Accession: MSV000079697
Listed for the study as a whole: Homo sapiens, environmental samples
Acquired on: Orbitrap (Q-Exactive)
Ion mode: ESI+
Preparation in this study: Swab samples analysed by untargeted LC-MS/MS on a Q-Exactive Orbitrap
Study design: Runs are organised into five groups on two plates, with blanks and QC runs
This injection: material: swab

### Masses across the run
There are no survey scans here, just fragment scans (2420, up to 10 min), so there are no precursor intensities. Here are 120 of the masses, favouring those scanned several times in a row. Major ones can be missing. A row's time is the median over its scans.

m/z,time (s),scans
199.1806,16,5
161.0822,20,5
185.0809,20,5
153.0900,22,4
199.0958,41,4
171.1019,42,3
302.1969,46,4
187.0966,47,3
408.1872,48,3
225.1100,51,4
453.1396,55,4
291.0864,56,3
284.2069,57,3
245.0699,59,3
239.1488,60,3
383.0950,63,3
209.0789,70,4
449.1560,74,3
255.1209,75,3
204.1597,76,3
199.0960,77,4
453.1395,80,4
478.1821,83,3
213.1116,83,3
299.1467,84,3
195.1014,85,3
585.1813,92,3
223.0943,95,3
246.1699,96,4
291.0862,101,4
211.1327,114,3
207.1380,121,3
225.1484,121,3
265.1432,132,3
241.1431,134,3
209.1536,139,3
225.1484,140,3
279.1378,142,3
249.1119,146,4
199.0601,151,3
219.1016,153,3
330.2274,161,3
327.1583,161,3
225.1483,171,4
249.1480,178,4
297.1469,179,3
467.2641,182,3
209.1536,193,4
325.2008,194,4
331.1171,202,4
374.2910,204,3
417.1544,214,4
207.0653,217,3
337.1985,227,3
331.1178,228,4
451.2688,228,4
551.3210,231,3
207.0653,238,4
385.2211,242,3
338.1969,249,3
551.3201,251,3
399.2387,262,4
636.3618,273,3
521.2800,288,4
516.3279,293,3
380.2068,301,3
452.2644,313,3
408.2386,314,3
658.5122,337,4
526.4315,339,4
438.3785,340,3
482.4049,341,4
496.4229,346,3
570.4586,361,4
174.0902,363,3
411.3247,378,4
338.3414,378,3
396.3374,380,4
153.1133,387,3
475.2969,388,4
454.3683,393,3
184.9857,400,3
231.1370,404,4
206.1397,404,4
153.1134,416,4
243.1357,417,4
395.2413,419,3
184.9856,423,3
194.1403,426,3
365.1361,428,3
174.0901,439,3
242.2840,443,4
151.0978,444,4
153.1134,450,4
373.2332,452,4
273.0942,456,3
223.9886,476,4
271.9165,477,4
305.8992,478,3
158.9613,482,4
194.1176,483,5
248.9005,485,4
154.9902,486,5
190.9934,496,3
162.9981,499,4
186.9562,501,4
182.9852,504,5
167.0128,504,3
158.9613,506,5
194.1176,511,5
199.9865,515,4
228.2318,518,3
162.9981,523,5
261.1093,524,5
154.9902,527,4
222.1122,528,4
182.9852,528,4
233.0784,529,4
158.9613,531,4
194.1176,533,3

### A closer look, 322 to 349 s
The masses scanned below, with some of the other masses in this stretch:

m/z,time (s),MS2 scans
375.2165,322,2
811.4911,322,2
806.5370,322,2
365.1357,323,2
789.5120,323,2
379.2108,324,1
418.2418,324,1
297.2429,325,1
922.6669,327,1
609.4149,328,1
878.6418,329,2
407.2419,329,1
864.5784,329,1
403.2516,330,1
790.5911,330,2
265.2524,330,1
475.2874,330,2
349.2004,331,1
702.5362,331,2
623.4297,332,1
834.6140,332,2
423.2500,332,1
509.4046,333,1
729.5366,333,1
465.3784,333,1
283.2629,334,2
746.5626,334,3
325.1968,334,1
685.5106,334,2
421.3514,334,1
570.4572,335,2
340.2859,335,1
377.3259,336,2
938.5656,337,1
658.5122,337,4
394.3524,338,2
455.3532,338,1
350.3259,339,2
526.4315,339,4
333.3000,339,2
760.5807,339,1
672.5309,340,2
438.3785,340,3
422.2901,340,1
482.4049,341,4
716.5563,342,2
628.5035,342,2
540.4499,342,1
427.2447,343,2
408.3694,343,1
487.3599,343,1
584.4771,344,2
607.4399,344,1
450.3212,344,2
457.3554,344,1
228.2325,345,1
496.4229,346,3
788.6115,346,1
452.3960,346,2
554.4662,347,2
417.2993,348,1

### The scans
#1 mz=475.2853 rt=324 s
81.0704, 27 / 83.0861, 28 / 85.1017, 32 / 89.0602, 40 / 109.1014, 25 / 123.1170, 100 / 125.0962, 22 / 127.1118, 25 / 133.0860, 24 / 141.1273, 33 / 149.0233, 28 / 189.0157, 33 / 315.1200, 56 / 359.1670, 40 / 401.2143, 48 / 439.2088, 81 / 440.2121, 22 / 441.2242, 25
Small ions: 141.1273 C9H17O+, 127.1118 C8H15O+, 123.1170 C9H15+, 109.1014 C8H13+, 89.0602 C4H9O2+, 85.1017 C6H13+, 83.0861 C6H11+, 81.0704 C6H9+. Often a marker: 89.0602 (polyethylene glycol unit); isomers are possible.

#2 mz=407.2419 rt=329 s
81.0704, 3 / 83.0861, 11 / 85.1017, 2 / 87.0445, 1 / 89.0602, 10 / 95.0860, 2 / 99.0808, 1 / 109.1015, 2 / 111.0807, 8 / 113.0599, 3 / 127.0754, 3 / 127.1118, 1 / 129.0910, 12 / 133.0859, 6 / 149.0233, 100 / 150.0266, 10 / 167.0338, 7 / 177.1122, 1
Ion C23H35O6+, likely [M+H]+ of C23H34O6; structure open. (p = 0.97).
Peak assignments:
- 167.0338 = C8H7O4+
- 149.0233 = C8H5O3+
- 129.0910 = C7H13O2+
- 111.0807 = C7H11O+
- 83.0861 = C6H11+

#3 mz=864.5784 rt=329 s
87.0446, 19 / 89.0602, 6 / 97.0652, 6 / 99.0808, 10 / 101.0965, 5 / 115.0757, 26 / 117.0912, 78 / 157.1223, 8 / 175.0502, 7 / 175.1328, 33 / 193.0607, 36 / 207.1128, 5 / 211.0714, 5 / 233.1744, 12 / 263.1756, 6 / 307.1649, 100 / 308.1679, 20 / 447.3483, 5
Small ions: 157.1223 C9H17O2+, 117.0912 C6H13O2+, 115.0757 C6H11O2+, 101.0965 C6H13O+, 99.0808 C6H11O+, 97.0652 C6H9O+, 89.0602 C4H9O2+, 87.0446 C4H7O2+.

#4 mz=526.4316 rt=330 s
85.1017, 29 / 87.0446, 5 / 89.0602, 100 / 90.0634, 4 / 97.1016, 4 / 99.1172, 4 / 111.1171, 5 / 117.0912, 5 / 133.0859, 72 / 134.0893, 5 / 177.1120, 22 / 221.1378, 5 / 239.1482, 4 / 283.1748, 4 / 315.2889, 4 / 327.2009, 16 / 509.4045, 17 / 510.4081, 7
Ion C27H60NO8+, likely [M+NH4]+ of C27H56O8; structure open. (p = 0.95). Likely class: Organooxygen compounds.
Peak assignments:
- 509.4045 = C27H57O8+ (loss of NH3)
- 327.2009 = C14H31O8+
- 117.0912 = C6H13O2+
- 111.1171 = C8H15+
- 99.1172 = C7H15+
- 97.1016 = C7H13+
- 87.0446 = C4H7O2+
- 85.1017 = C6H13+
Candidates for C27H56O8 [M+NH4]+, with the chance of each:
- CCCCCCCCCCCCCOCCOCCOCCOCCOCCOCCOCCO (0.19)
- CCCCCCCCCCCC(C)OCCOCCOCCOCCOCCOCCOCCO (in silico) (0.10)
- other (0.71)

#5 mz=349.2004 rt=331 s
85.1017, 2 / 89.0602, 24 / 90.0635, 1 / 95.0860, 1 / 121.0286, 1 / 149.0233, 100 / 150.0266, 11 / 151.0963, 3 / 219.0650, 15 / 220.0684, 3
Ion C20H29O5+, likely [M+H]+ of C20H28O5; structure open. (p = 0.99). Likely class: Benzene and substituted derivatives.
Peak assignments:
- 219.0650 = C12H11O4+
- 149.0233 = C8H5O3+

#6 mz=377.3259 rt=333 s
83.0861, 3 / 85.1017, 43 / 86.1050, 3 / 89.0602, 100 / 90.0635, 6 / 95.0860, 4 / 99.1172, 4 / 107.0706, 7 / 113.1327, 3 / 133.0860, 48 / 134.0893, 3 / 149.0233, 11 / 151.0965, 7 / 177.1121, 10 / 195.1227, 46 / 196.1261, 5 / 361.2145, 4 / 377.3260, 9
Composition C21H45O5+; not identified further. (p = 1.00).
Peak assignments:
- 377.3260 = C21H45O5+ precursor
- 195.1227 = C8H19O5+
- 151.0965 = C6H15O4+
- 107.0706 = C4H11O3+
- 85.1017 = C6H13+

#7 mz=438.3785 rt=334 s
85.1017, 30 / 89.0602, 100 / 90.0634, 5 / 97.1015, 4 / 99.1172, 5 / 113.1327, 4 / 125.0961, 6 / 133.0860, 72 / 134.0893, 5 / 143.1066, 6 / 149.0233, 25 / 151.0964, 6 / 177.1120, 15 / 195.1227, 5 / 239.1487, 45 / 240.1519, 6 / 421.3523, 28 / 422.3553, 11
Ion C23H52NO6+, likely [M+NH4]+ of C23H48O6; structure open. (p = 0.99).
Peak assignments:
- 421.3523 = C23H49O6+ (loss of NH3)
- 239.1487 = C10H23O6+
- 195.1227 = C8H19O5+
- 151.0964 = C6H15O4+
- 143.1066 = C8H15O2+
- 99.1172 = C7H15+
- 97.1015 = C7H13+
- 85.1017 = C6H13+

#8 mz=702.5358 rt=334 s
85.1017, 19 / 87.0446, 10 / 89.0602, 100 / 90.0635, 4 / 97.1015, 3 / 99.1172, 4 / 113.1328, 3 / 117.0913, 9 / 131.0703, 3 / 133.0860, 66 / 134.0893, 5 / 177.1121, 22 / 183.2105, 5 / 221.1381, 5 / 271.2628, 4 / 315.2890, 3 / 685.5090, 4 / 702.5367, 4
Ion C35H76NO12+, likely [M+NH4]+ of C35H72O12; structure open. (p = 0.92).
Peak assignments:
- 702.5367 = C35H76NO12+ precursor
- 221.1381 = C10H21O5+
- 183.2105 = C13H27+
- 177.1121 = C8H17O4+
- 117.0913 = C6H13O2+
- 89.0602 = C4H9O2+
- 87.0446 = C4H7O2+
- 85.1017 = C6H13+

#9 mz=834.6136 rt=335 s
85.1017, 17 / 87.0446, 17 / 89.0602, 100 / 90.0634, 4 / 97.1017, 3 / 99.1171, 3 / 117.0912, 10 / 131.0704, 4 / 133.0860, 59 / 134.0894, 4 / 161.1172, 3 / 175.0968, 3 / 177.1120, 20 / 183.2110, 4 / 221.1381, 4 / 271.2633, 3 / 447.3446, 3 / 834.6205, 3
Tentatively CCCCCCCCCCCCCOCCOCCOCCOCCOCCOCCOCCOCCOCCOCCOCCOCCOCCOCCO or a related isomer (C41H84O15, [M+NH4]+). (p = 0.51).
Peak assignments:
- 834.6205 = C41H88NO15+ precursor
- 221.1381 = C10H21O5+
- 177.1120 = C8H17O4+
- 131.0704 = C6H11O3+
- 117.0912 = C6H13O2+
- 89.0602 = C4H9O2+
- 87.0446 = C4H7O2+
- 85.1017 = C6H13+
Candidates for C41H84O15 [M+NH4]+, with the chance of each:
- CCCCCCCCCCCCCOCCOCCOCCOCCOCCOCCOCCOCCOCCOCCOCCOCCOCCOCCO (0.37)
- CC(C)CCCCCCCCCCOCCOCCOCCOCCOCCOCCOCCOCCOCCOCCOCCOCCOCCOCCO (0.05)
- other (0.58)

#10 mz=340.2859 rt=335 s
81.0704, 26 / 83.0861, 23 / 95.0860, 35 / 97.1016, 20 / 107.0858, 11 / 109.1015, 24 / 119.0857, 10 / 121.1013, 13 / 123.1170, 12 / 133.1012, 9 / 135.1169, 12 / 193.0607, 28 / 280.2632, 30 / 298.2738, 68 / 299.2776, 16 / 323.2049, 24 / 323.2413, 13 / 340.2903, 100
Candidate ion formulas, none certain: C20H38NO3+ 0.77. The first would be C20H37NO3 as [M+H]+. Under C20H38NO3+: fragment formulas: 298.2738 C18H36NO2+, 280.2632 C18H34NO+, 135.1169 C10H15+, 123.1170 C9H15+, 119.0857 C9H11+, 109.1015 C8H13+, 107.0858 C8H11+, 97.1016 C7H13+, 95.0860 C7H11+, 83.0861 C6H11+, 81.0704 C6H9+. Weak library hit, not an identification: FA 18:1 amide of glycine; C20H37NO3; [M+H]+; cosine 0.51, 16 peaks.

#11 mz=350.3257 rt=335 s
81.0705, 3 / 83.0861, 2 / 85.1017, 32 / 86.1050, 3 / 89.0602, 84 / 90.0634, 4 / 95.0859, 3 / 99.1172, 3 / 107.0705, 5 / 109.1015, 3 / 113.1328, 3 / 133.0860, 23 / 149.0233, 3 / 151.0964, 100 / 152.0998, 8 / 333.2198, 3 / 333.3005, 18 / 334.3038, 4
Tentatively 2-[2-(2-tridecoxyethoxy)ethoxy]ethanol, CCCCCCCCCCCCCOCCOCCOCCO or a related isomer (C19H40O4, [M+NH4]+). (p = 0.56).
Peak assignments:
- 333.3005 = C19H41O4+ (loss of NH3)
- 151.0964 = C6H15O4+
- 107.0705 = C4H11O3+
- 85.1017 = C6H13+

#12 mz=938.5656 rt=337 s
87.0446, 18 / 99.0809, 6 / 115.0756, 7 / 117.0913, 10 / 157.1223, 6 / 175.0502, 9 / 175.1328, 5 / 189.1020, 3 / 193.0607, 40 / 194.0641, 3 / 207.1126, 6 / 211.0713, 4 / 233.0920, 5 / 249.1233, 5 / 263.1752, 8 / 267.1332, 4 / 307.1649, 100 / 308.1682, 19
Small ions: 157.1223 C9H17O2+, 117.0913 C6H13O2+, 115.0756 C6H11O2+, 99.0809 C6H11O+, 87.0446 C4H7O2+.

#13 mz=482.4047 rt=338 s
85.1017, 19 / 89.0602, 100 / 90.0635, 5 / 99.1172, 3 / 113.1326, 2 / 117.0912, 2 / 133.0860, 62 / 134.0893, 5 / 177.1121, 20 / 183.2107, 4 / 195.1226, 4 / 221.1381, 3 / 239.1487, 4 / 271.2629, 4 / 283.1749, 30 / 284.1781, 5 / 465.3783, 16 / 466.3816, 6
Ion C25H56NO7+, likely [M+NH4]+ of C25H52O7; structure open. (p = 1.00). Likely class: Organooxygen compounds.
Peak assignments:
- 465.3783 = C25H53O7+ (loss of NH3)
- 283.1749 = C12H27O7+
- 195.1226 = C8H19O5+
- 183.2107 = C13H27+
- 85.1017 = C6H13+

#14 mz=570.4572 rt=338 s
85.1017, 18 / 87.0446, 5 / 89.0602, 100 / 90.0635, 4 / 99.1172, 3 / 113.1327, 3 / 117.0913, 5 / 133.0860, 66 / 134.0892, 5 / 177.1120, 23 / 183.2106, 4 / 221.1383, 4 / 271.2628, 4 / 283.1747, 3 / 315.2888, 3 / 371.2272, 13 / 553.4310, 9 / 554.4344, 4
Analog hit: Polidocanol | CCCCCCCCCCCCOCCOCCOCCOCCOCCOCCOCCOCCOCCO | [M+NH4]+ | delta -30.0106 | -CH2O. (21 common, 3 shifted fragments) That gives C29H60O9 ([M+NH4]+). Treat the relationship as a lead only.
Peak assignments:
- 553.4310 = C29H61O9+ (loss of NH3)
- 371.2272 = C16H35O9+
- 283.1747 = C12H27O7+
- 271.2628 = C17H35O2+
- 221.1383 = C10H21O5+
- 183.2106 = C13H27+
- 177.1120 = C8H17O4+
- 117.0913 = C6H13O2+
- 113.1327 = C8H17+
- 99.1172 = C7H15+
- 89.0602 = C4H9O2+
- 87.0446 = C4H7O2+
- 85.1017 = C6H13+

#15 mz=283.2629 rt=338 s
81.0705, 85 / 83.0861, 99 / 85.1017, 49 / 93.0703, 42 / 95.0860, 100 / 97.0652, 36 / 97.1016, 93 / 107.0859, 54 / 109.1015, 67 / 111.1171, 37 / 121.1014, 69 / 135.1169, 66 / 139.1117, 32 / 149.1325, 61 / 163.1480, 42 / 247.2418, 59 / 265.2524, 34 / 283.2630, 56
Level 3: C18H34O2 | [M+H]+ | FA 18:1 or isomer. The chain is known only by its carbons and double bonds.
Peak assignments:
- 283.2630 = C18H35O2+ precursor
- 265.2524 = C18H33O+ (loss of H2O)
- 247.2418 = C18H31+ (loss of 2 H2O)
- 149.1325 = C11H17+
- 139.1117 = C9H15O+
- 135.1169 = C10H15+
- 111.1171 = C8H15+
- 109.1015 = C8H13+
- 107.0859 = C8H11+
- 97.1016 = C7H13+
- 97.0652 = C6H9O+
- 95.0860 = C7H11+
- 93.0703 = C7H9+
- 85.1017 = C6H13+
- 83.0861 = C6H11+
- 81.0705 = C6H9+

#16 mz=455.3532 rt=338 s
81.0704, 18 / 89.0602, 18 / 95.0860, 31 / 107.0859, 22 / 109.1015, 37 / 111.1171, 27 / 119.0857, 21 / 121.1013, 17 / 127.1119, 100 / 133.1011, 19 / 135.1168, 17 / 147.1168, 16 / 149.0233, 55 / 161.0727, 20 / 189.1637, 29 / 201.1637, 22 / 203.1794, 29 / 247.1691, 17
Ion C30H47O3+, likely [M+H]+ of C30H46O3; structure open. (p = 0.72). Likely class: Prenol lipids.
Peak assignments:
- 247.1691 = C16H23O2+
- 203.1794 = C15H23+
- 201.1637 = C15H21+
- 189.1637 = C14H21+
- 149.0233 = C8H5O3+
- 147.1168 = C11H15+
- 135.1168 = C10H15+
- 127.1119 = C8H15O+
- 119.0857 = C9H11+
- 111.1171 = C8H15+
- 109.1015 = C8H13+
- 107.0859 = C8H11+
- 95.0860 = C7H11+
- 81.0704 = C6H9+

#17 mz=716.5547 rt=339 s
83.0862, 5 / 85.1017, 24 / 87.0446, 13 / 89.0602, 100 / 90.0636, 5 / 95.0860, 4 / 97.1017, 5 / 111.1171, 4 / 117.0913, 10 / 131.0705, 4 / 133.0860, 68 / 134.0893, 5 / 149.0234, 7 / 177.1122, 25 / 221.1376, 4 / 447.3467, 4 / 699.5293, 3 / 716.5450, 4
Tentatively CCCCCCCCCCCCCCOCCOCCOCCOCCOCCOCCOCCOCCOCCOCCOCCO or a related isomer (C36H74O12, [M+NH4]+). (p = 0.68). Likely class: Organooxygen compounds.
Peak assignments:
- 716.5450 = C36H78NO12+ precursor
- 221.1376 = C10H21O5+
- 177.1122 = C8H17O4+
- 149.0234 = C8H5O3+
- 117.0913 = C6H13O2+
- 97.1017 = C7H13+
- 95.0860 = C7H11+
- 89.0602 = C4H9O2+
- 87.0446 = C4H7O2+
- 85.1017 = C6H13+
- 83.0862 = C6H11+

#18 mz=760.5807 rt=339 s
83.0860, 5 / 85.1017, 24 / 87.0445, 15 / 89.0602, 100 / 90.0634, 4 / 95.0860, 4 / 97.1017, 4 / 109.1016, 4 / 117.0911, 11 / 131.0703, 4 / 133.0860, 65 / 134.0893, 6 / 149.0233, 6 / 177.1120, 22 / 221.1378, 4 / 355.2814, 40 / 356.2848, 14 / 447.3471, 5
Best ion formula, uncertain: C38H82NO13+. This scan alone may not settle the call. (p = 0.68).
Peak assignments:
- 221.1378 = C10H21O5+
- 177.1120 = C8H17O4+
- 149.0233 = C8H5O3+
- 131.0703 = C6H11O3+
- 117.0911 = C6H13O2+
- 109.1016 = C8H13+
- 97.1017 = C7H13+
- 95.0860 = C7H11+
- 89.0602 = C4H9O2+
- 87.0445 = C4H7O2+
- 85.1017 = C6H13+
- 83.0860 = C6H11+
Candidates for C38H78O13 [M+NH4]+, with the chance of each:
- CCCCCCCCCCCCCCOCCOCCOCCOCCOCCOCCOCCOCCOCCOCCOCCOCCO (0.25)
- other (0.75)

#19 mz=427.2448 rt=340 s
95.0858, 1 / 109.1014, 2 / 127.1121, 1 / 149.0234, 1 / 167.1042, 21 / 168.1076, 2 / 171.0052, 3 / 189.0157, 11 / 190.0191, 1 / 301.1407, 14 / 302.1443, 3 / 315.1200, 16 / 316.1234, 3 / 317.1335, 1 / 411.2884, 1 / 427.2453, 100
Ion C24H36NaO5+, likely [M+Na]+ of C24H36O5; structure open. (p = 0.97).
Peak assignments:
- 427.2453 = C24H36NaO5+ precursor
- 315.1200 = C16H20NaO5+
- 301.1407 = C16H22NaO4+
- 189.0157 = C8H6NaO4+
- 167.1042 = C8H16NaO2+
- 149.0234 = C8H5O3+
- 127.1121 = C8H15O+
- 109.1014 = C8H13+
Candidates for C24H36O5 [M+Na]+, with the chance of each:
- CCCCC(CC)COC(=O)c1ccccc1C(=O)OCC(CC)CCC(C)=O (in silico) (0.08)
- 2-O-octanoyl 1-O-octyl benzene-1,2-dicarboxylate, CCCCCCCCOC(=O)c1ccccc1C(=O)OC(=O)CCCCCCC (0.05)
- other (0.87)

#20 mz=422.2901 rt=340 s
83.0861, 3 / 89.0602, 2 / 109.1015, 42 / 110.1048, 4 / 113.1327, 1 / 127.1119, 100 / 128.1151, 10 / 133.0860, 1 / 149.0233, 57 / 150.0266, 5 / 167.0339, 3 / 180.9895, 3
Appears at about the same time as scan 19, and together they fit one molecule, C24H36O5, as [M+Na]+ there and [M+NH4]+ here. That would make the ion C24H40NO5+.
Peak assignments:
- 149.0233 = C8H5O3+
- 127.1119 = C8H15O+
- 109.1015 = C8H13+

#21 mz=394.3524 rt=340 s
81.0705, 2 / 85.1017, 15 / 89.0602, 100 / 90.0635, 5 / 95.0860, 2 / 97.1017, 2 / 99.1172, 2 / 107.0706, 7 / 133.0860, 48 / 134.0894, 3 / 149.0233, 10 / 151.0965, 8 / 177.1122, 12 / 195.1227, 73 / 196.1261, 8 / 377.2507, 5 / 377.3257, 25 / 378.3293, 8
Ion C21H48NO5+, likely [M+NH4]+ of C21H44O5; structure open. (p = 0.96).
Peak assignments:
- 377.3257 = C21H45O5+ (loss of NH3)
- 195.1227 = C8H19O5+
- 151.0965 = C6H15O4+
- 107.0706 = C4H11O3+
- 85.1017 = C6H13+

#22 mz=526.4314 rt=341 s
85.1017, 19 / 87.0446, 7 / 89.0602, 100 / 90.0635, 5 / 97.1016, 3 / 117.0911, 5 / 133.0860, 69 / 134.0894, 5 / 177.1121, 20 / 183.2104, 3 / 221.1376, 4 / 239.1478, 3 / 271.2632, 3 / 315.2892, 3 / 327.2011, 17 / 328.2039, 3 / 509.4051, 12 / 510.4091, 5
Ion C27H60NO8+, likely [M+NH4]+ of C27H56O8; structure open. (p = 0.95).
Peak assignments:
- 509.4051 = C27H57O8+ (loss of NH3)
- 327.2011 = C14H31O8+
- 117.0911 = C6H13O2+
- 87.0446 = C4H7O2+
- 85.1017 = C6H13+
Candidates for C27H56O8 [M+NH4]+, with the chance of each:
- CCCCCCCCCCCCCOCCOCCOCCOCCOCCOCCOCCO (0.19)
- CCCCCCCCCCCC(C)OCCOCCOCCOCCOCCOCCOCCO (in silico) (0.10)
- other (0.71)

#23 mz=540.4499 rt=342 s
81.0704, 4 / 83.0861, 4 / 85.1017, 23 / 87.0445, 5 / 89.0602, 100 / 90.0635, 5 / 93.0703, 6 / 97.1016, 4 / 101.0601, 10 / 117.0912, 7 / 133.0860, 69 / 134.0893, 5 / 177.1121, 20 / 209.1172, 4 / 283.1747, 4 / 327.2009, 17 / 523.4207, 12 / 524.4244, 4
Tentatively CCCCCCCCCCCCCCOCCOCCOCCOCCOCCOCCOCCO or a related isomer (C28H58O8, [M+NH4]+). (p = 0.51).
Peak assignments:
- 523.4207 = C28H59O8+ (loss of NH3)
- 327.2009 = C14H31O8+
- 283.1747 = C12H27O7+
- 209.1172 = C12H17O3+
- 117.0912 = C6H13O2+
- 101.0601 = C5H9O2+
- 97.1016 = C7H13+
- 93.0703 = C7H9+
- 87.0445 = C4H7O2+
- 85.1017 = C6H13+
- 83.0861 = C6H11+
- 81.0704 = C6H9+

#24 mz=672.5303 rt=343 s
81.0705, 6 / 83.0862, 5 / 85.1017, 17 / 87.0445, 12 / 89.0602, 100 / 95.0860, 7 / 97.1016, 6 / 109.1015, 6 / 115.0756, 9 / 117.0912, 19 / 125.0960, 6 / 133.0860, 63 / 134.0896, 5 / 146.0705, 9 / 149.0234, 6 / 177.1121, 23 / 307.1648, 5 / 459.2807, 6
Small ions: 146.0705 C8H8N3+, 117.0912 C6H13O2+, 115.0756 C6H11O2+, 109.1015 C8H13+, 97.1016 C7H13+, 95.0860 C7H11+, 89.0602 C4H9O2+, 87.0445 C4H7O2+, 85.1017 C6H13+, 83.0862 C6H11+, 81.0705 C6H9+. Often a marker: 89.0602 (polyethylene glycol unit); isomers are possible.

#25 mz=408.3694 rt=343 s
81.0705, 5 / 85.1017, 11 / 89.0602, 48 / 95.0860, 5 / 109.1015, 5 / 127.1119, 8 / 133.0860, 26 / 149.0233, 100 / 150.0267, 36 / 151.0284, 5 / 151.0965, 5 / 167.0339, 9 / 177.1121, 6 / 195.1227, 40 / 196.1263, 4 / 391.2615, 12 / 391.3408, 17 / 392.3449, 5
Composition C22H50NO5+; not identified further. This scan alone may not settle the call.

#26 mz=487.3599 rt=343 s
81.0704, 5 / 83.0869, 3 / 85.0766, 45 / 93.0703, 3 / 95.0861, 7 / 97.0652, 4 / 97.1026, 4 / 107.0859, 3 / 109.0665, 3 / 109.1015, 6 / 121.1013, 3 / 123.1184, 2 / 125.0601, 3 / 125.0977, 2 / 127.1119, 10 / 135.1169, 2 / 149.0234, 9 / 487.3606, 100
Comes out with scan 13, and the two masses fit one molecule, C25H52O7, as [M+NH4]+ there and [M+Na]+ here. So this ion is probably C25H52NaO7+.

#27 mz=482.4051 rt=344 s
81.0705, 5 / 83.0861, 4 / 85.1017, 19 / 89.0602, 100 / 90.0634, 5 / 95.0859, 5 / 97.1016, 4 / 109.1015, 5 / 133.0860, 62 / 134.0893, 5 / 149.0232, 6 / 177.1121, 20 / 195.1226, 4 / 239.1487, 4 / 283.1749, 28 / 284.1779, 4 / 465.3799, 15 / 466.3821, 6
Ion C25H56NO7+, likely [M+NH4]+ of C25H52O7; structure open. (p = 0.99).
Peak assignments:
- 465.3799 = C25H53O7+ (loss of NH3)
- 283.1749 = C12H27O7+
- 239.1487 = C10H23O6+
- 109.1015 = C8H13+
- 95.0859 = C7H11+
- 85.1017 = C6H13+
- 81.0705 = C6H9+

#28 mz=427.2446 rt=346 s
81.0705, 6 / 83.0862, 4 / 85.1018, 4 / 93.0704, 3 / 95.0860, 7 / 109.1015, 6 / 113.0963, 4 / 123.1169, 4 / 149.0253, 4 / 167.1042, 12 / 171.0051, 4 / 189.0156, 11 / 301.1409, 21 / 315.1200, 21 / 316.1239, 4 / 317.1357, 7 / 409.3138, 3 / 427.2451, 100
Best ion formula, uncertain: C24H36NaO5+. (p = 0.60).
Peak assignments:
- 427.2451 = C24H36NaO5+ precursor
- 317.1357 = C16H22NaO5+
- 315.1200 = C16H20NaO5+
- 301.1409 = C16H22NaO4+
- 189.0156 = C8H6NaO4+
- 167.1042 = C8H16NaO2+
- 123.1169 = C9H15+
- 113.0963 = C7H13O+
- 109.1015 = C8H13+
- 95.0860 = C7H11+
- 93.0704 = C7H9+
- 85.1018 = C6H13+
- 83.0862 = C6H11+
- 81.0705 = C6H9+

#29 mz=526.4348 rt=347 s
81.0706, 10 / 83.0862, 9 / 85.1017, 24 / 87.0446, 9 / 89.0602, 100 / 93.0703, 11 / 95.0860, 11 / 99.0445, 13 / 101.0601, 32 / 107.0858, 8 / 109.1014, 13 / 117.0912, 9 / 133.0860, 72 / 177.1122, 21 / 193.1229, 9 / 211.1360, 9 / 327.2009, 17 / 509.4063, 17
Ion C27H60NO8+, likely [M+NH4]+ of C27H56O8; structure open. (p = 0.90).
Peak assignments:
- 509.4063 = C27H57O8+ (loss of NH3)
- 327.2009 = C14H31O8+
- 193.1229 = C12H17O2+
- 117.0912 = C6H13O2+
- 109.1014 = C8H13+
- 107.0858 = C8H11+
- 101.0601 = C5H9O2+
- 99.0445 = C5H7O2+
- 95.0860 = C7H11+
- 93.0703 = C7H9+
- 87.0446 = C4H7O2+
- 85.1017 = C6H13+
- 83.0862 = C6H11+
- 81.0706 = C6H9+

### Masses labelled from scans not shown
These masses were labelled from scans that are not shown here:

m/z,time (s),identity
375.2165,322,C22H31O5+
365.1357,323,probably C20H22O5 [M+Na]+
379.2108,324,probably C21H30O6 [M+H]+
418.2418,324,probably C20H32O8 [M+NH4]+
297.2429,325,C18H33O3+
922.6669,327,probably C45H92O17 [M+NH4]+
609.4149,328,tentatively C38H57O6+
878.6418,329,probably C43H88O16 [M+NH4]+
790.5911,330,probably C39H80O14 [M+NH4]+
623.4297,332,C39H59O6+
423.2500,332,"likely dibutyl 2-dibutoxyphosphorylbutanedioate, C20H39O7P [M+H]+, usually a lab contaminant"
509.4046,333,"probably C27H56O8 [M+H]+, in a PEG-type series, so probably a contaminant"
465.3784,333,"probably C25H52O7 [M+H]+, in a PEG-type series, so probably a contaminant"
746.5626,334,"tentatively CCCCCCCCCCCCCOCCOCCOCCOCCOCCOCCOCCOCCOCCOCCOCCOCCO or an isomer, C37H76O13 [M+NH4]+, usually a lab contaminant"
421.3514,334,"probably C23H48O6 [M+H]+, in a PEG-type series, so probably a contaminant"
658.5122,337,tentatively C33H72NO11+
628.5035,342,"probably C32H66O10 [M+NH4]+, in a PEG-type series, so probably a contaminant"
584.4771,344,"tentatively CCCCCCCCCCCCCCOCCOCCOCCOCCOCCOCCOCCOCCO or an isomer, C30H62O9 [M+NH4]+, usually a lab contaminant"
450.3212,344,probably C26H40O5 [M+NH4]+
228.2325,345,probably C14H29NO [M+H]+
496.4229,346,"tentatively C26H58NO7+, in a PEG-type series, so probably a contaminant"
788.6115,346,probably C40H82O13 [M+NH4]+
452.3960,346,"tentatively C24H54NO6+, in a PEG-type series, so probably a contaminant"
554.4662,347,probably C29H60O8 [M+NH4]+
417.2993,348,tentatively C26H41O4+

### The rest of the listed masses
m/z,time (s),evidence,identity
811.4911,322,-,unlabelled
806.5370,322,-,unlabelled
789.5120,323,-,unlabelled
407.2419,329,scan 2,probably C23H34O6 [M+H]+
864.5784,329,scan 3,unlabelled
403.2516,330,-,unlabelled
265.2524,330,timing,probably [M+H-H2O]+ of the molecule that gives 283.2629 (tentatively FA 18:1 or an isomer)
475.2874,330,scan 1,unlabelled
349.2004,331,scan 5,probably C20H28O5 [M+H]+
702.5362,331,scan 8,probably C35H72O12 [M+NH4]+
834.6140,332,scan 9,"tentatively CCCCCCCCCCCCCOCCOCCOCCOCCOCCOCCOCCOCCOCCOCCOCCOCCOCCOCCO or an isomer, C41H84O15 [M+NH4]+, usually a lab contaminant"
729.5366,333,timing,"probably [M+H]+ of the molecule that gives 746.5626 (C37H76O13), usually a lab contaminant"
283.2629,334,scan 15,"tentatively FA 18:1 or an isomer, C18H34O2 [M+H]+"
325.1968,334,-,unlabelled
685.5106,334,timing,probably [M+H]+ of the molecule that gives 702.5362 (C35H72O12)
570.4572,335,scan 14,"probably C29H60O9 [M+NH4]+, in a PEG-type series, so probably a contaminant"
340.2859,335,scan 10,unlabelled
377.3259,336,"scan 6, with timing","probably [M+H]+ of the molecule that gives 394.3524 (C21H44O5), in a PEG-type series, so probably a contaminant"
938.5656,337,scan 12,unlabelled
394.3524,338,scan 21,"probably C21H44O5 [M+NH4]+, in a PEG-type series, so probably a contaminant"
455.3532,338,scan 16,probably C30H46O3 [M+H]+
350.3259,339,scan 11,"tentatively 2-[2-(2-tridecoxyethoxy)ethoxy]ethanol or an isomer, C19H40O4 [M+NH4]+, usually a lab contaminant"
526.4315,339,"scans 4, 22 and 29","probably C27H56O8 [M+NH4]+, in a PEG-type series, so probably a contaminant"
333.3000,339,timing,"probably [M+H]+ of the molecule that gives 350.3259 (tentatively 2-[2-(2-tridecoxyethoxy)ethoxy]ethanol or an isomer), usually a lab contaminant"
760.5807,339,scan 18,"tentatively C38H82NO13+, in a PEG-type series, so probably a contaminant"
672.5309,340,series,"likely an ethoxylated polymer, one of a series with steps of C2H4O"
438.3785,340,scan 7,"probably C23H48O6 [M+NH4]+, in a PEG-type series, so probably a contaminant"
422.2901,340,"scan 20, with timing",probably [M+NH4]+ of the molecule that gives 427.2447 (C24H36O5)
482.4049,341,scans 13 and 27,"probably C25H52O7 [M+NH4]+, in a PEG-type series, so probably a contaminant"
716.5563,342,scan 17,"tentatively CCCCCCCCCCCCCCOCCOCCOCCOCCOCCOCCOCCOCCOCCOCCOCCO or an isomer, C36H74O12 [M+NH4]+, usually a lab contaminant"
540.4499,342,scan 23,"tentatively CCCCCCCCCCCCCCOCCOCCOCCOCCOCCOCCOCCO or an isomer, C28H58O8 [M+NH4]+, usually a lab contaminant"
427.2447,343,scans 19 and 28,probably C24H36O5 [M+Na]+
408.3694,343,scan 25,"probably C22H50NO5+, in a PEG-type series, so probably a contaminant"
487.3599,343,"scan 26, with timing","probably [M+Na]+ of the molecule that gives 482.4049 (C25H52O7), in a PEG-type series, so probably a contaminant"
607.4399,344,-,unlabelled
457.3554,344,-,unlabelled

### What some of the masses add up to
- At 331 s, 2 masses probably come from one molecule, C35H72O12: 702.5362 [M+NH4]+ and 685.5106 [M+H]+.
- At 334 s, 2 masses probably come from one molecule, tentatively FA 18:1 or an isomer (C18H34O2): 283.2629 [M+H]+ and 265.2524 [M+H-H2O]+.
- At 334 s, 2 masses probably come from one molecule, tentatively CCCCCCCCCCCCCOCCOCCOCCOCCOCCOCCOCCOCCOCCOCCOCCOCCO or an isomer (C37H76O13), usually a lab contaminant: 746.5626 [M+NH4]+ and 729.5366 [M+H]+.
- At 338 s, 2 masses probably come from one molecule, C21H44O5, in a PEG-type series, so probably a contaminant: 394.3524 [M+NH4]+ and 377.3259 [M+H]+.
- At 339 s, 2 masses probably come from one molecule, tentatively 2-[2-(2-tridecoxyethoxy)ethoxy]ethanol or an isomer (C19H40O4), usually a lab contaminant: 350.3259 [M+NH4]+ and 333.3000 [M+H]+.
- At 341 s, 2 masses probably come from one molecule, C25H52O7, in a PEG-type series, so probably a contaminant: 482.4049 [M+NH4]+ and 487.3599 [M+Na]+.
- At 343 s, 2 masses probably come from one molecule, C24H36O5: 427.2447 [M+Na]+ and 422.2901 [M+NH4]+.